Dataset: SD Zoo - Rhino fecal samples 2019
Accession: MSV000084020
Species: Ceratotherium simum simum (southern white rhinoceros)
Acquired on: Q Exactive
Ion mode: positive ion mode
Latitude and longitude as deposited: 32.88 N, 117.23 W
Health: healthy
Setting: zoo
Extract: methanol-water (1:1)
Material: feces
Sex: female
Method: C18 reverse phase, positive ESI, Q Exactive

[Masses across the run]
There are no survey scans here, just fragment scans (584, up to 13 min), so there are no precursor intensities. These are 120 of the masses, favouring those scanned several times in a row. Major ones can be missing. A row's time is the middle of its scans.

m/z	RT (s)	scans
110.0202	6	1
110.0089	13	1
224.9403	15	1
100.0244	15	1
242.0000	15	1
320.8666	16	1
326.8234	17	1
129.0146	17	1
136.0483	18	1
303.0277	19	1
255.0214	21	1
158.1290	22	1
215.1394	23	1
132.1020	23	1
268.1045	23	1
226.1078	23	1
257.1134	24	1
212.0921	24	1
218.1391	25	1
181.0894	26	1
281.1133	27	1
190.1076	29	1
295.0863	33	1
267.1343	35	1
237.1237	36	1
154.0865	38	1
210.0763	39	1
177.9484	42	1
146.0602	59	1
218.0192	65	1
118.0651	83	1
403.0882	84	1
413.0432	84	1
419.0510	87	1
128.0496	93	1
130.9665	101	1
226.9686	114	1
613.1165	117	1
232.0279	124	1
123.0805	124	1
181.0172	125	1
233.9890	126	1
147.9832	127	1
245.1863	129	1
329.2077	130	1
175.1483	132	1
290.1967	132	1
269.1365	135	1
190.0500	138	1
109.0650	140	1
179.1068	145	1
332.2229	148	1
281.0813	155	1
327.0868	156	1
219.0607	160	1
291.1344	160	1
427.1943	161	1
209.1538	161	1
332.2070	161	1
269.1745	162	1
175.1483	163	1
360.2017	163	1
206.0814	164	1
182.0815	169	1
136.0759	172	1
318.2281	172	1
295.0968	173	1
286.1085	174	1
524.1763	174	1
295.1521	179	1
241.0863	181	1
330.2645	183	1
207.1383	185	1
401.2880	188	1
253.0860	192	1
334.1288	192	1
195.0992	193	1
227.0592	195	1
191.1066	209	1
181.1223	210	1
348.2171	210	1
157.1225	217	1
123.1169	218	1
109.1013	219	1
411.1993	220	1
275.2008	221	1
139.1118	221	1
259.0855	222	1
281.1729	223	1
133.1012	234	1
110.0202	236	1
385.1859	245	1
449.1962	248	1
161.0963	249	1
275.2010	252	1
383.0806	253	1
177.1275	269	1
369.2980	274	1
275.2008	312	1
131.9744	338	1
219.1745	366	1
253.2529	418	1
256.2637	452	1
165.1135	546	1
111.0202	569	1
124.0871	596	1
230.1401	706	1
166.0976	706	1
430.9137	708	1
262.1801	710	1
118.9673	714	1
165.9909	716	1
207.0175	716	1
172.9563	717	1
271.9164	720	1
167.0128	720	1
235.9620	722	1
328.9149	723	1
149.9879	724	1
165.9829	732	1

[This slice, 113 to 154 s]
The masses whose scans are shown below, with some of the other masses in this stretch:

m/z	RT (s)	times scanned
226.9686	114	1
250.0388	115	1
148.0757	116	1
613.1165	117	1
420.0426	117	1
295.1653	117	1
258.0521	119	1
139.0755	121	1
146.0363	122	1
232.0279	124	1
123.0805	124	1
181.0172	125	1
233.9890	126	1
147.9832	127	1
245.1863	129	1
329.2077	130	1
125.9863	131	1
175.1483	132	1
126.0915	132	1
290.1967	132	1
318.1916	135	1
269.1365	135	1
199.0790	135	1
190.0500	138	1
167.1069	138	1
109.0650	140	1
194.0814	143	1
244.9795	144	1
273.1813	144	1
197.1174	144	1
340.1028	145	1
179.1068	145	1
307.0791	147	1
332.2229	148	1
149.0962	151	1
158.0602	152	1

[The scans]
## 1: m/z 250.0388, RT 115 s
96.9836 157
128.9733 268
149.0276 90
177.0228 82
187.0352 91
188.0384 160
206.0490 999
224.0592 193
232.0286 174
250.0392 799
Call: Probably not a sample metabolite as such: calcium adduct ion, CaC10H12NO4+. (p = 0.80)

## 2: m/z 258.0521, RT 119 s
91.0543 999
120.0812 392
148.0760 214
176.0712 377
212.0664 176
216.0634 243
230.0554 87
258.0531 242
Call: Tentative formulas, best first: C10H13NO5P+, score 0.19. Low-mass fragments fit 120.0812 C8H10N+, 91.0543 C7H7+. Possible markers: 120.0812 (phenylalanine immonium), 91.0543 (benzyl or tropylium).

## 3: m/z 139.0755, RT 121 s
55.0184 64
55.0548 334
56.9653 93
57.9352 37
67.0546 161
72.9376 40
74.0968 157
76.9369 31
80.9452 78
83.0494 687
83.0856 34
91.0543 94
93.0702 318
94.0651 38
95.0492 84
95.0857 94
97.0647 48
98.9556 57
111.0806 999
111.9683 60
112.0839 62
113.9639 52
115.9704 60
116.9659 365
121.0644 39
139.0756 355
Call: Likely formula C8H10O2 ([M+H]+, ion C8H11O2+). (p = 0.78).
Assigned peaks:
m/z 55.0184 C3H3O+ loss of C5H8O
m/z 55.0548 C4H7+ loss of C4H4O2
m/z 67.0546 C5H7+ loss of C3H4O2
m/z 83.0494 C5H7O+ loss of C3H4O
m/z 91.0543 C7H7+ loss of CH4O2
m/z 93.0702 C7H9+ loss of CH2O2
m/z 95.0492 C6H7O+ loss of C2H4O
m/z 95.0857 C7H11+ loss of CO2
m/z 97.0647 C6H9O+ loss of C2H2O
m/z 111.0806 C7H11O+ loss of CO
m/z 139.0756 precursor

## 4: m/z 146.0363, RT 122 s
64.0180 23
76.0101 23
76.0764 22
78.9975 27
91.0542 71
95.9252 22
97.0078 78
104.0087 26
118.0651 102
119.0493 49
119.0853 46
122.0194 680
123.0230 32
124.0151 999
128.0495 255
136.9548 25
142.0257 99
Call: Not annotated.

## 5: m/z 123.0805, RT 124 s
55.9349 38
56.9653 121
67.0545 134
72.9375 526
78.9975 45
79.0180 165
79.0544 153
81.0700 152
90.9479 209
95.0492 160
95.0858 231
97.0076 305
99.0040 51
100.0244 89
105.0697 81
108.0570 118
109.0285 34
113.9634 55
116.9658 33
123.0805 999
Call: Ion formula probably C8H11O+. May be an in-source fragment.

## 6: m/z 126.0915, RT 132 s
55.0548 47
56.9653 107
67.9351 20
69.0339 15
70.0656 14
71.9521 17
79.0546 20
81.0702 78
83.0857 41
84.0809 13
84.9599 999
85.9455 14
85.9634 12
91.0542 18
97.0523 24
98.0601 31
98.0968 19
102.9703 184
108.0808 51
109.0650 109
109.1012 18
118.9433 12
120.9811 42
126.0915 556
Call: The ion is C7H12NO+. Some main peaks are unassigned, so the spectrum may be mixed.

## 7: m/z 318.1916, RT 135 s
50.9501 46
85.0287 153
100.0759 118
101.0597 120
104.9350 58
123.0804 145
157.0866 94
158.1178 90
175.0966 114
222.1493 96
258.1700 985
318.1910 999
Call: Ion formula probably C15H28NO6+. (p = 0.79).
Assigned peaks:
m/z 85.0287 C4H5O2+
m/z 100.0759 C5H10NO+
m/z 101.0597 C5H9O2+
m/z 123.0804 C8H11O+
m/z 157.0866 C8H13O3+
m/z 158.1178 C8H16NO2+
m/z 175.0966 C8H15O4+
m/z 222.1493 C13H20NO2+
m/z 258.1700 C13H24NO4+ loss of C2H4O2
m/z 318.1910 precursor

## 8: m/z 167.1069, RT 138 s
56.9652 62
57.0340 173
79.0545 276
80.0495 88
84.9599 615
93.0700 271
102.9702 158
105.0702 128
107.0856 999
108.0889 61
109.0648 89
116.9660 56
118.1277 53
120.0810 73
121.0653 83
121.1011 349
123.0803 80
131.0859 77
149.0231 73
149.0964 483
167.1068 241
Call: The ion is C10H15O2+. (p = 1.00).
Assigned peaks:
m/z 57.0340 C3H5O+
m/z 79.0545 C6H7+ loss of C4H8O2
m/z 93.0700 C7H9+ loss of C3H6O2
m/z 105.0702 C8H9+ loss of C2H6O2
m/z 107.0856 C8H11+ loss of C2H4O2
m/z 109.0648 C7H9O+ loss of C3H6O
m/z 121.0653 C8H9O+ loss of C2H6O
m/z 121.1011 C9H13+ loss of CH2O2
m/z 123.0803 C8H11O+ loss of C2H4O
m/z 131.0859 C10H11+ loss of 2 H2O
m/z 149.0964 C10H13O+ loss of H2O
m/z 167.1068 precursor

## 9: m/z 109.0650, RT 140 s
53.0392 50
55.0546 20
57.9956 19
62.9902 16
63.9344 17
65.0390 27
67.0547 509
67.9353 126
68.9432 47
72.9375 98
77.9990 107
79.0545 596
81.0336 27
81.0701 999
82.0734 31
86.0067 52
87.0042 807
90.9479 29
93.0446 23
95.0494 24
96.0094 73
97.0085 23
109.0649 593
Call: The ion is C7H9O+. (p = 1.00).
Assigned peaks:
m/z 53.0392 C4H5+ loss of C3H4O
m/z 67.0547 C5H7+ loss of C2H2O
m/z 79.0545 C6H7+ loss of CH2O
m/z 81.0701 C6H9+ loss of CO
m/z 109.0649 precursor

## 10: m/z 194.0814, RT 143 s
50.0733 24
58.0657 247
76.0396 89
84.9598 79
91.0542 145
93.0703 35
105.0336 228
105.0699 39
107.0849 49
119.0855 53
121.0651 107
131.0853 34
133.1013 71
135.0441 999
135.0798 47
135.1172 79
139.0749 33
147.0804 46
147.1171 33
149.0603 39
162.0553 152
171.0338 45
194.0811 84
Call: The ion is C10H12NO3+. (p = 1.00).
Possible structures for C10H11NO3 [M+H]+ (probability):
Phenylacetylglycine, O=C(O)CNC(=O)Cc1ccccc1 (36%)
other (64%)
Assigned peaks:
m/z 58.0657 C3H8N+
m/z 76.0396 C2H6NO2+
m/z 91.0542 C7H7+
m/z 105.0336 C7H5O+ loss of C3H7NO2
m/z 107.0849 C8H11+ loss of C2HNO3
m/z 119.0855 C9H11+ loss of CHNO3
m/z 121.0651 C8H9O+ loss of C2H3NO2
m/z 135.0441 C8H7O2+ loss of C2H5NO
m/z 135.0798 C9H11O+ loss of CHNO2
m/z 162.0553 C9H8NO2+ loss of CH4O
m/z 194.0811 precursor

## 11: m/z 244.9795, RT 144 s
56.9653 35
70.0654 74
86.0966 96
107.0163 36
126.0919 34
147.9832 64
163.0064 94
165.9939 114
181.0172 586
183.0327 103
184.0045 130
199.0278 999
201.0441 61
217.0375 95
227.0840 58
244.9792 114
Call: Reads as metal adduct ion. (p = 0.66)

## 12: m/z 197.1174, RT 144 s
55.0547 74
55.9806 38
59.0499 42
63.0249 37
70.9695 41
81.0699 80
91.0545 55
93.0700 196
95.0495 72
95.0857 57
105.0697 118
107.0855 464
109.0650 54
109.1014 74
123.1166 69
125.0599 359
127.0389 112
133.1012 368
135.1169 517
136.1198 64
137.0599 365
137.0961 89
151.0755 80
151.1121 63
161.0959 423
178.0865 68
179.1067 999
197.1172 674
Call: C11H16O3, [M+H]+: Loliolide or an isomer (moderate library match). CC1(C)CC(O)CC2(C)OC(=O)C=C12.
Assigned peaks:
m/z 81.0699 C6H9+
m/z 91.0545 C7H7+
m/z 93.0700 C7H9+
m/z 95.0495 C6H7O+
m/z 95.0857 C7H11+
m/z 105.0697 C8H9+ loss of C3H8O3
m/z 107.0855 C8H11+ loss of C3H6O3
m/z 109.0650 C7H9O+ loss of C4H8O2
m/z 109.1014 C8H13+ loss of C3H4O3
m/z 123.1166 C9H15+ loss of C2H2O3
m/z 133.1012 C10H13+ loss of CH2O2 + H2O
m/z 135.1169 C10H15+ loss of CH2O3
m/z 137.0599 C8H9O2+ loss of C3H8O
m/z 137.0961 C9H13O+ loss of C2H4O2
m/z 151.0755 C9H11O2+ loss of C2H6O
m/z 151.1121 C10H15O+ loss of CH2O2
m/z 161.0959 C11H13O+ loss of 2 H2O
m/z 179.1067 C11H15O2+ loss of H2O
m/z 197.1172 precursor

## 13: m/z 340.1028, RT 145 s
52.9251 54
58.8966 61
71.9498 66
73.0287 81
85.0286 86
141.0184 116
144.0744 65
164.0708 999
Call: Likely formula C15H17NO8 ([M+H]+, ion C15H18NO8+). (p = 0.96). Class: Organooxygen compounds.
Possible structures for C15H17NO8 [M+H]+ (probability):
O=C1CCc2cc(OC3OC(C(=O)O)C(O)C(O)C3O)ccc2N1 (29%)
C=CC(=O)Nc1ccc(OC2OC(C(=O)O)C(O)C(O)C2O)cc1 (4%)
5-Hydroxy-6-methoxyindole glucuronide, COc1cc2[nH]ccc2cc1OC1OC(C(=O)O)C(O)C(O)C1O (4%)
other (63%)
Assigned peaks:
m/z 73.0287 C3H5O2+
m/z 85.0286 C4H5O2+
m/z 141.0184 C6H5O4+
m/z 164.0708 C9H10NO2+

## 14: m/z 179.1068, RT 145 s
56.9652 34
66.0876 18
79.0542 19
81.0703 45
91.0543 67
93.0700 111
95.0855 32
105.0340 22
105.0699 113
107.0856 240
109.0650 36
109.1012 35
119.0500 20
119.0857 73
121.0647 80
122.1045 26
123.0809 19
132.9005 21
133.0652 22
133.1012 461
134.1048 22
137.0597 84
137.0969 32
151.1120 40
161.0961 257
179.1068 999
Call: Comes out with scan 12, and the two masses fit one molecule, C11H16O3, as [M+H]+ there and [M+H-H2O]+ here. The ion is then C11H15O2+.
Assigned peaks:
m/z 79.0542 C6H7+
m/z 81.0703 C6H9+ loss of C5H6O2
m/z 91.0543 C7H7+ loss of C4H8O2
m/z 93.0700 C7H9+ loss of C4H6O2
m/z 95.0855 C7H11+ loss of C4H4O2
m/z 105.0340 C7H5O+ loss of C4H10O
m/z 105.0699 C8H9+ loss of C3H6O2
m/z 107.0856 C8H11+ loss of C3H4O2
m/z 109.0650 C7H9O+ loss of C4H6O
m/z 109.1012 C8H13+ loss of C3H2O2
m/z 119.0500 C8H7O+ loss of C3H8O
m/z 119.0857 C9H11+ loss of C2H4O2
m/z 121.0647 C8H9O+ loss of C3H6O
m/z 123.0809 C8H11O+ loss of C3H4O
m/z 133.0652 C9H9O+ loss of C2H6O
m/z 133.1012 C10H13+ loss of CH2O2
m/z 137.0597 C8H9O2+ loss of C3H6
m/z 137.0969 C9H13O+ loss of C2H2O
m/z 151.1120 C10H15O+ loss of CO
m/z 161.0961 C11H13O+ loss of H2O
m/z 179.1068 precursor

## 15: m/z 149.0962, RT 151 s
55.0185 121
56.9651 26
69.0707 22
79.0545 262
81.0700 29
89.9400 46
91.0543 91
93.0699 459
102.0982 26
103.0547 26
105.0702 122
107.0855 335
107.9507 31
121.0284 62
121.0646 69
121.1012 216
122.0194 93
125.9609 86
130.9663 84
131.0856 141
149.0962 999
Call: The ion is C10H13O+. (p = 1.00).
Assigned peaks:
m/z 55.0185 C3H3O+ loss of C7H10
m/z 69.0707 C5H9+ loss of C5H4O
m/z 79.0545 C6H7+ loss of C4H6O
m/z 81.0700 C6H9+ loss of C4H4O
m/z 91.0543 C7H7+ loss of C3H6O
m/z 93.0699 C7H9+ loss of C3H4O
m/z 103.0547 C8H7+ loss of C2H6O
m/z 105.0702 C8H9+ loss of C2H4O
m/z 107.0855 C8H11+ loss of C2H2O
m/z 121.0646 C8H9O+ loss of C2H4
m/z 121.1012 C9H13+ loss of CO
m/z 131.0856 C10H11+ loss of H2O
m/z 149.0962 precursor

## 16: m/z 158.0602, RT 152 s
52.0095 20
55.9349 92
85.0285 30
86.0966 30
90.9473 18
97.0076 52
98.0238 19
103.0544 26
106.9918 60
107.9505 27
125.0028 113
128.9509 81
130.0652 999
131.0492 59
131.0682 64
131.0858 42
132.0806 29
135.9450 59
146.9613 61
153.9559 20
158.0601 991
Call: [M+H-H2O]+ of C10H9NO2, probably Indole-3-acetic acid, O=C(O)Cc1c[nH]c2ccccc12. (p = 0.75). Class: Indoles and derivatives.
Possible structures for C10H9NO2 [M+H-H2O]+ (probability):
Indole-3-acetic acid, O=C(O)Cc1c[nH]c2ccccc12 (75%)
other (25%)
Assigned peaks:
m/z 130.0652 C9H8N+ indolylmethyl (quinolinium)
m/z 131.0492 C9H7O+ loss of HCN
m/z 158.0601 precursor

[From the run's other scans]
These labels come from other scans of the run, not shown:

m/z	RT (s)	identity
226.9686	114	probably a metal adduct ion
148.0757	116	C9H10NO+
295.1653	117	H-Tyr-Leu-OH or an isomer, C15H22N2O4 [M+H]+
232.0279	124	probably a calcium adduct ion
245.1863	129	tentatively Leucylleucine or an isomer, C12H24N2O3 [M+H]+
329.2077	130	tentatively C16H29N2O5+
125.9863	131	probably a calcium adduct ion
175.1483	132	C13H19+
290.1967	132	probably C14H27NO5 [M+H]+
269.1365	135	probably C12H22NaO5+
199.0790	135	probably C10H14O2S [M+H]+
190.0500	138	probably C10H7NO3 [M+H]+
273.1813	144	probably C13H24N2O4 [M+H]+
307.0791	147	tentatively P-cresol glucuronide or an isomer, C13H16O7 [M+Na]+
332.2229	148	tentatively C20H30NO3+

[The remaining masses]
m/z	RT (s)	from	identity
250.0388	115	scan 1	probably a calcium adduct ion
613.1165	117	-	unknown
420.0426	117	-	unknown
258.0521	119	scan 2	unknown
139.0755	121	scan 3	probably C8H10O2 [M+H]+
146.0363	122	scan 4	unknown
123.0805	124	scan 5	tentatively C8H11O+
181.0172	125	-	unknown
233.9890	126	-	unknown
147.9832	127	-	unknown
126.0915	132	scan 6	probably C7H12NO+ (the spectrum may be mixed)
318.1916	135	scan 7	tentatively C15H28NO6+
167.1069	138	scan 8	C10H15O2+
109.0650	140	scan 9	C7H9O+
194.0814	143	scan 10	C10H12NO3+
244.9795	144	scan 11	probably a metal adduct ion
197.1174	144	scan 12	tentatively Loliolide or an isomer, C11H16O3 [M+H]+
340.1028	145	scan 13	probably C15H17NO8 [M+H]+
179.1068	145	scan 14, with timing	probably [M+H-H2O]+ of the molecule that gives 197.1174 (tentatively Loliolide or an isomer)
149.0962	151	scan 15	C10H13O+
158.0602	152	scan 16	likely Indole-3-acetic acid, C10H9NO2 [M+H-H2O]+

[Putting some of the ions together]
- At 144 s, 2 masses probably come from one molecule, tentatively Loliolide or an isomer (C11H16O3): 197.1174 [M+H]+ and 179.1068 [M+H-H2O]+.